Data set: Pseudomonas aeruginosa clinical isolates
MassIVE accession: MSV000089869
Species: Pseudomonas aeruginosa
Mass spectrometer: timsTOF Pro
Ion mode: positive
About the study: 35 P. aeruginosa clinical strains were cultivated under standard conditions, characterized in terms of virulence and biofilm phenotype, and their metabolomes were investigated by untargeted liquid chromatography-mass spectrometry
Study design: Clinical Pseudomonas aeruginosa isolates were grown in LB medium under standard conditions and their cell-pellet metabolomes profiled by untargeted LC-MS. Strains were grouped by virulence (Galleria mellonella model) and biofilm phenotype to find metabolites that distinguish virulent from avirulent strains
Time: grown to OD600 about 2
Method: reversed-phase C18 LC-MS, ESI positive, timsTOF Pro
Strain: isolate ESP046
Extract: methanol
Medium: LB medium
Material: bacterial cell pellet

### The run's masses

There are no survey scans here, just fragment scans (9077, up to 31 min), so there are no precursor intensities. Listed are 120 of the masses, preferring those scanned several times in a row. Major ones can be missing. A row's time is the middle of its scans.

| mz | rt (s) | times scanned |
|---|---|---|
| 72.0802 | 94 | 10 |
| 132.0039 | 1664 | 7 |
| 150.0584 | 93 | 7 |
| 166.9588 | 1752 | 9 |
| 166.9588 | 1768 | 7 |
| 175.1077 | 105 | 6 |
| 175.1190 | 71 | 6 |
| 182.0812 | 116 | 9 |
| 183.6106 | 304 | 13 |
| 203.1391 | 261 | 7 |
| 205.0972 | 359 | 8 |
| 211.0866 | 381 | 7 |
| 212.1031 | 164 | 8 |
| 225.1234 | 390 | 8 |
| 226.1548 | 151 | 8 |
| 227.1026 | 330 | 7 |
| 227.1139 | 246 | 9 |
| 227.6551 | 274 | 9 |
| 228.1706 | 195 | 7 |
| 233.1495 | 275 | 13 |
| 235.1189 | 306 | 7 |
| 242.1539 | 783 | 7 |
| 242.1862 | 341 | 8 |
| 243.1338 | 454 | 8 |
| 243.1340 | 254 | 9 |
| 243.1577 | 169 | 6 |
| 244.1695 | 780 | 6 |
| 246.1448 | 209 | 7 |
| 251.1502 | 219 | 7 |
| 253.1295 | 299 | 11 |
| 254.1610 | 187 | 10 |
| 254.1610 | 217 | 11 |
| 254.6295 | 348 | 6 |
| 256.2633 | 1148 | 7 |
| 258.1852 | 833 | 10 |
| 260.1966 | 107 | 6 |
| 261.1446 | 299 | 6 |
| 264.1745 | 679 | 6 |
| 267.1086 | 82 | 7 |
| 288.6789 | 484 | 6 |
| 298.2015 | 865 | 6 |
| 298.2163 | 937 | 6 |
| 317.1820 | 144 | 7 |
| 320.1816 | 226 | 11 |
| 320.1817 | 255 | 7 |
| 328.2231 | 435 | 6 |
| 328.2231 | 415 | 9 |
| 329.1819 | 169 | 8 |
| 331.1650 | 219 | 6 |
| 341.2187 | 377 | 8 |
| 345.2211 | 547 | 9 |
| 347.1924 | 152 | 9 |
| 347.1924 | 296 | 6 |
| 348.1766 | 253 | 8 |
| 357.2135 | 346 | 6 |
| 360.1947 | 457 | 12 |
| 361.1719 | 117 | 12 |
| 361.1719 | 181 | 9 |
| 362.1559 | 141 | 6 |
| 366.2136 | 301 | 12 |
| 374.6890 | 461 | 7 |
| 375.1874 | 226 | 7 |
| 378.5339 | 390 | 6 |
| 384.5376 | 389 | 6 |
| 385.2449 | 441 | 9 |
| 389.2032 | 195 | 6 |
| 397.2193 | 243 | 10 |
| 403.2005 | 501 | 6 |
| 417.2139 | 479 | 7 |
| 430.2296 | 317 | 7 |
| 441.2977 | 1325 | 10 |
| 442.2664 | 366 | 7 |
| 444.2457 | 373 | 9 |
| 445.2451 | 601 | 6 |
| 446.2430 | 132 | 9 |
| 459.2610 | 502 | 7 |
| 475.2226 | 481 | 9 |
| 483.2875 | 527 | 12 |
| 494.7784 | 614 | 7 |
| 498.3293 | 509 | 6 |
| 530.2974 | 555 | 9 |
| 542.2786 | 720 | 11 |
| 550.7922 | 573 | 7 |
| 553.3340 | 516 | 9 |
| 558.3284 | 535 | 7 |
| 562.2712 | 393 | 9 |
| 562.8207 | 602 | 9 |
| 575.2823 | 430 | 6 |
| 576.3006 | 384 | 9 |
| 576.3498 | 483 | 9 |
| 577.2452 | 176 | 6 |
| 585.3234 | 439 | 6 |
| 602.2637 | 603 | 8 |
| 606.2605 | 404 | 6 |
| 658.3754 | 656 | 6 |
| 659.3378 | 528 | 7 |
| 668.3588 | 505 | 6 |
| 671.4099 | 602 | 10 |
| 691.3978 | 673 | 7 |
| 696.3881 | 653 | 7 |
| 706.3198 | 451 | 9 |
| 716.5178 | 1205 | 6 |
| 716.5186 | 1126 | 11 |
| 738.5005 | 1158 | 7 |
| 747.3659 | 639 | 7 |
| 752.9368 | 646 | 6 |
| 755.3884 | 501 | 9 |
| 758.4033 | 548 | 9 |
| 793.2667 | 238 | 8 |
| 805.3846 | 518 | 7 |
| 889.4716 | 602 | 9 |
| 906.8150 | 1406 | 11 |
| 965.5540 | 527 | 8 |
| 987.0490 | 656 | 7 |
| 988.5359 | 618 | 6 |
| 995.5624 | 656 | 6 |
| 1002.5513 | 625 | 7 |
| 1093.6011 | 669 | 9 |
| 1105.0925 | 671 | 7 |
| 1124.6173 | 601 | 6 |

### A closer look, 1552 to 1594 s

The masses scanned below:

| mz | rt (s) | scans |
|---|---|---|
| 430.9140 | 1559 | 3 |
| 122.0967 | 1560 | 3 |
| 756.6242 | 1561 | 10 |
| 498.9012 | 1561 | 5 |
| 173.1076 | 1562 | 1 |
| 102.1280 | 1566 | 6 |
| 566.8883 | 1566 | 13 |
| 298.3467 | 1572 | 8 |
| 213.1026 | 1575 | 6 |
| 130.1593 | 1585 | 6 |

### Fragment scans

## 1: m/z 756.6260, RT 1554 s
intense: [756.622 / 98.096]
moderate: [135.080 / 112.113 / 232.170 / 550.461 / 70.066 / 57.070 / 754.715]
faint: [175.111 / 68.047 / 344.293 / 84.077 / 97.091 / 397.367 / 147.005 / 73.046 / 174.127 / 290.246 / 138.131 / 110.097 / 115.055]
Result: By mass alone: 115.055 C9H7+, 98.096 C6H12N+, 57.070 C4H9+. Formula: undetermined. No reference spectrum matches.

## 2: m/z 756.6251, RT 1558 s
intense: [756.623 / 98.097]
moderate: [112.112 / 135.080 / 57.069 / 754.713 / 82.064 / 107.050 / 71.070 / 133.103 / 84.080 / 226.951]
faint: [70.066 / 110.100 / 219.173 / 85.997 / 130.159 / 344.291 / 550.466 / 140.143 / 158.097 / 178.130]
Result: By mass alone: 158.097 C11H12N+, 140.143 C9H18N+, 130.159 C8H20N+, 112.112 C7H14N+, 98.097 C6H12N+, 84.080 C5H10N+. Formula: undetermined. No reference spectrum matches.

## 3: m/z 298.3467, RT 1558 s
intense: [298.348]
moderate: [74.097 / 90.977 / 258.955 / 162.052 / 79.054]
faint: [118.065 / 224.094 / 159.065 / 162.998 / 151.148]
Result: Ion formula C20H44N+; adduct and structure open.

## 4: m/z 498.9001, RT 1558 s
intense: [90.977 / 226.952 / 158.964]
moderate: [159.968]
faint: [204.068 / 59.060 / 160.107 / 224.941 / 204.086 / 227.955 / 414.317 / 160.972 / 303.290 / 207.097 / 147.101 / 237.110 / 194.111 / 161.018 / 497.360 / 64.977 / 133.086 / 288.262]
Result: Likely salt cluster ion.

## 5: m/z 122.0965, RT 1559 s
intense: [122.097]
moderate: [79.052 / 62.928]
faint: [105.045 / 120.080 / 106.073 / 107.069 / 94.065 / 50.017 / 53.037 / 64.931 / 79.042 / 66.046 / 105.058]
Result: Ion C8H12N+, likely [M+H]+ of C8H11N; structure open.

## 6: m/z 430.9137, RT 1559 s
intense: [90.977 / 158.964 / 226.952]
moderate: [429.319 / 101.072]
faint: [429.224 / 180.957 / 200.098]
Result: Likely salt cluster ion.

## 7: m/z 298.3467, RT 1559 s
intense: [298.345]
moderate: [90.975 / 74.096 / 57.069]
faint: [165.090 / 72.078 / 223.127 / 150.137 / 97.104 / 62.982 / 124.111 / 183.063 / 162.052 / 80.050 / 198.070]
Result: Ion formula C20H44N+; adduct and structure open.

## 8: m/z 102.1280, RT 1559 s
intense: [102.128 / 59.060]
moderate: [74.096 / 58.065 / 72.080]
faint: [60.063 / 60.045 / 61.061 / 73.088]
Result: Ion formula C6H16N+; adduct and structure open. Class: Organonitrogen compounds. This scan alone may not settle the call.
Peak assignments:
  102.128 = C6H16N+ (precursor)
  74.096 = C4H12N+ loss of C2H4
  72.080 = C4H10N+ loss of C2H6
  58.065 = C3H8N+ loss of C3H8

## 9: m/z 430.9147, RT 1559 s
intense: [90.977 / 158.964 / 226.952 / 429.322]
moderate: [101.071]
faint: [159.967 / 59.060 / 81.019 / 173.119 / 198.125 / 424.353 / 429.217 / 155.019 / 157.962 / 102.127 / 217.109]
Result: Likely salt cluster ion.

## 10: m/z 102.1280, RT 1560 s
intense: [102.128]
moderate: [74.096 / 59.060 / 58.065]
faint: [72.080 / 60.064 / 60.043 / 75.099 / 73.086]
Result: Tentatively Triethylamine, CCN(CC)CC (C6H15N, [M+H]+). Class: Organonitrogen compounds. This scan alone may not settle the call.
Peak assignments:
  102.128 = C6H16N+ (precursor)
  74.096 = C4H12N+ loss of C2H4
  72.080 = C4H10N+ loss of C2H6
  58.065 = C3H8N+ loss of C3H8
Structure candidates for C6H15N [M+H]+, most likely first:
  0.56 Triethylamine, CCN(CC)CC
  0.03 hexylamine, CCCCCCN
  0.41 none of these

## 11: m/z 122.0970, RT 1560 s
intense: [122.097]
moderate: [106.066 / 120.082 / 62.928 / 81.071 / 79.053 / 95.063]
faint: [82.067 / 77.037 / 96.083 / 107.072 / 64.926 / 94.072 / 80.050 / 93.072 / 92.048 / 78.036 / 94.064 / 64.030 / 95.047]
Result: Ion formula C8H12N+; adduct and structure open.

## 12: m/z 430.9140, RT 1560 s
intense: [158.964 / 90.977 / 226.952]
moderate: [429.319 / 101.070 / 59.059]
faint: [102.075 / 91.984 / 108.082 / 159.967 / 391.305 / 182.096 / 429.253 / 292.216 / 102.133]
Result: Likely salt cluster ion.

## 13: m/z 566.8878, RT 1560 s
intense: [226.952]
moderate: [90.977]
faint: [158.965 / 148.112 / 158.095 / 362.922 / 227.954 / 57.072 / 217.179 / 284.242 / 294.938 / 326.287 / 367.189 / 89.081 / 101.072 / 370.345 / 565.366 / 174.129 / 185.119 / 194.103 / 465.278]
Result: Likely salt cluster ion. This scan alone may not settle the call.

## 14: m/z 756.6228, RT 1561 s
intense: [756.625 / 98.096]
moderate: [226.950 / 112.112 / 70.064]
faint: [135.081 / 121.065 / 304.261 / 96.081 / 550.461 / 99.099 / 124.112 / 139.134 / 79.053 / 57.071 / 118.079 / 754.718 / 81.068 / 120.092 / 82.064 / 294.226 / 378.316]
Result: By mass alone: 124.112 C8H14N+, 121.065 C8H9O+, 112.112 C7H14N+, 98.096 C6H12N+, 96.081 C6H10N+, 57.071 C4H9+. Formula: undetermined. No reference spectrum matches.

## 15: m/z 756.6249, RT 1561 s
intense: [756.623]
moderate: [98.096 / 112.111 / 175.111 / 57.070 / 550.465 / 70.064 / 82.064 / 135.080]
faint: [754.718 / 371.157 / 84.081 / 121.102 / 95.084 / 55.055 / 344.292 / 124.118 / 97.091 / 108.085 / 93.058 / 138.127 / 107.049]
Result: By mass alone: 121.102 C9H13+, 98.096 C6H12N+, 84.081 C5H10N+, 57.070 C4H9+, 55.055 C4H7+. Formula: undetermined. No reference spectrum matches.

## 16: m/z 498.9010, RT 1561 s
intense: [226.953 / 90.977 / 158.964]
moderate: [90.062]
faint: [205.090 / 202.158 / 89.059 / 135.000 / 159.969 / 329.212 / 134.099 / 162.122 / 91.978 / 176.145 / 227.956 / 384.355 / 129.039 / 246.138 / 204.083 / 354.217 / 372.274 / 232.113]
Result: Likely salt cluster ion.

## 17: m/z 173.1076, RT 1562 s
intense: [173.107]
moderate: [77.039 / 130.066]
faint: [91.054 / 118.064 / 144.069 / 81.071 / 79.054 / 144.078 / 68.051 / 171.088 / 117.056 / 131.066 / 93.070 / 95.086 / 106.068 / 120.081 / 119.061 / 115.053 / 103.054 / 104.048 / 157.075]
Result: Ion formula C11H13N2+; adduct and structure open.
Peak assignments:
  173.107 = C11H13N2+ (precursor)
  144.069 = C9H8N2+•
  130.066 = C9H8N+ loss of C2H5N
  120.081 = C8H10N+ loss of C3H3N
  119.061 = C7H7N2+ loss of C4H6
  103.054 = C8H7+ loss of C3H6N2
  95.086 = C7H11+ loss of C4H2N2
  93.070 = C7H9+ loss of C4H4N2
  91.054 = C7H7+ loss of C4H6N2
  81.071 = C6H9+ loss of C5H4N2
  79.054 = C6H7+ loss of C5H6N2
  77.039 = C6H5+ loss of C5H8N2

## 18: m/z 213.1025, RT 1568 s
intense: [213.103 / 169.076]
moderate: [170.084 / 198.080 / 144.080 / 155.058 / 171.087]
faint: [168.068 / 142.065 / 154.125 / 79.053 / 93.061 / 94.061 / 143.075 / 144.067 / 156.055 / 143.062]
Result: C13H12N2O, seen as [M+H]+. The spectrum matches Harmine, COc1ccc2c(c1)[nH]c1c(C)nccc12 (MSI level 2). Class: Harmala alkaloids.
Peak assignments:
  213.103 = C13H13N2O+ (precursor)
  198.080 = C12H10N2O+•
  170.084 = C11H10N2+•
  169.076 = C11H9N2+ loss of C2H4O
  168.068 = C11H8N2+•
  144.080 = C10H10N+ loss of C3H3NO
  142.065 = C10H8N+ loss of C3H5NO

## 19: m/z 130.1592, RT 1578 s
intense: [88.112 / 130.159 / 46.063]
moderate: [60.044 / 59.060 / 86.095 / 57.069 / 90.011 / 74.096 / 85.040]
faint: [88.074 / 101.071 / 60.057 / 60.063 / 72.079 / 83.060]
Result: Ion formula C8H20N+; adduct and structure open. Class: Organonitrogen compounds.
Peak assignments:
  130.159 = C8H20N+ (precursor)
  88.112 = C5H14N+ loss of C3H6
  74.096 = C4H12N+ loss of C4H8

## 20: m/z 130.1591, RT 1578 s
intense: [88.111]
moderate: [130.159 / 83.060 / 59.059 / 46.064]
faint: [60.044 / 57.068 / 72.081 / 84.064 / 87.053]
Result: Ion formula C8H20N+; adduct and structure open. Class: Organonitrogen compounds.
Peak assignments:
  130.159 = C8H20N+ (precursor)
  88.111 = C5H14N+ loss of C3H6
  72.081 = C4H10N+ loss of C4H10

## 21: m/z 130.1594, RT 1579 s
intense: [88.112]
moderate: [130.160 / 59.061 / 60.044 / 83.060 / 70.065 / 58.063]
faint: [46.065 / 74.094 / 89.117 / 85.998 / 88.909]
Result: Ion formula C8H20N+; adduct and structure open. Class: Organonitrogen compounds.
Peak assignments:
  130.160 = C8H20N+ (precursor)
  88.112 = C5H14N+ loss of C3H6
  46.065 = C2H8N+ loss of C6H12

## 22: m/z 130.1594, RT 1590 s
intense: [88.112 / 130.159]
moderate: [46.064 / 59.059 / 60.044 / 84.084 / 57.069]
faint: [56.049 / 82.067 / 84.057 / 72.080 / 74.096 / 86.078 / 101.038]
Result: Ion formula C8H20N+; adduct and structure open. Class: Organonitrogen compounds.
Peak assignments:
  130.159 = C8H20N+ (precursor)
  88.112 = C5H14N+ loss of C3H6
  74.096 = C4H12N+ loss of C4H8
  72.080 = C4H10N+ loss of C4H10
  57.069 = C4H9+ loss of C4H11N

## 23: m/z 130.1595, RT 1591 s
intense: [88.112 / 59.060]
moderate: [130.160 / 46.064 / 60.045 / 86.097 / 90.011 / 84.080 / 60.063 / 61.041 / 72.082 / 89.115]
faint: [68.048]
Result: Ion formula C8H20N+; adduct and structure open. Class: Organonitrogen compounds.
Peak assignments:
  130.160 = C8H20N+ (precursor)
  88.112 = C5H14N+ loss of C3H6
  86.097 = C5H12N+ loss of C3H8

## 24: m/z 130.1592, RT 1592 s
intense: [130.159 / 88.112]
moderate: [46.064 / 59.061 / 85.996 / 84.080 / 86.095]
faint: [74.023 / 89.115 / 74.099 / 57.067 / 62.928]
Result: Ion formula C8H20N+; adduct and structure open. Class: Organonitrogen compounds.
Peak assignments:
  130.159 = C8H20N+ (precursor)
  88.112 = C5H14N+ loss of C3H6
  46.064 = C2H8N+ loss of C6H12

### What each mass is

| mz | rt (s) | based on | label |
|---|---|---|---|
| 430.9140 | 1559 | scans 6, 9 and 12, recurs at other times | probably a salt cluster ion (perhaps background, or a peak's tail) |
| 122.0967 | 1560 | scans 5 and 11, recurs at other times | probably C8H11N [M+H]+ (perhaps background, or a peak's tail) |
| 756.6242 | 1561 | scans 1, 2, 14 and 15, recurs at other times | no label (perhaps background, or a peak's tail) |
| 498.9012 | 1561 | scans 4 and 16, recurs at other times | probably a salt cluster ion (perhaps background, or a peak's tail) |
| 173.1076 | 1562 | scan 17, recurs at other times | C11H13N2+ (perhaps background, or a peak's tail) |
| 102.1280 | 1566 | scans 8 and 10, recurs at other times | tentatively Triethylamine, C6H15N [M+H]+, usually a lab contaminant (perhaps background, or a peak's tail) |
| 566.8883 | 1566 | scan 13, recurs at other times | probably a salt cluster ion (perhaps background, or a peak's tail) |
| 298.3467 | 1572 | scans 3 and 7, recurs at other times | probably C20H44N+ (perhaps background, or a peak's tail) |
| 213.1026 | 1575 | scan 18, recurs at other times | putatively Harmine, C13H12N2O [M+H]+ (perhaps background, or a peak's tail) |
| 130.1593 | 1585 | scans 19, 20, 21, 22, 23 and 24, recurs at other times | C8H20N+ (perhaps background, or a peak's tail) |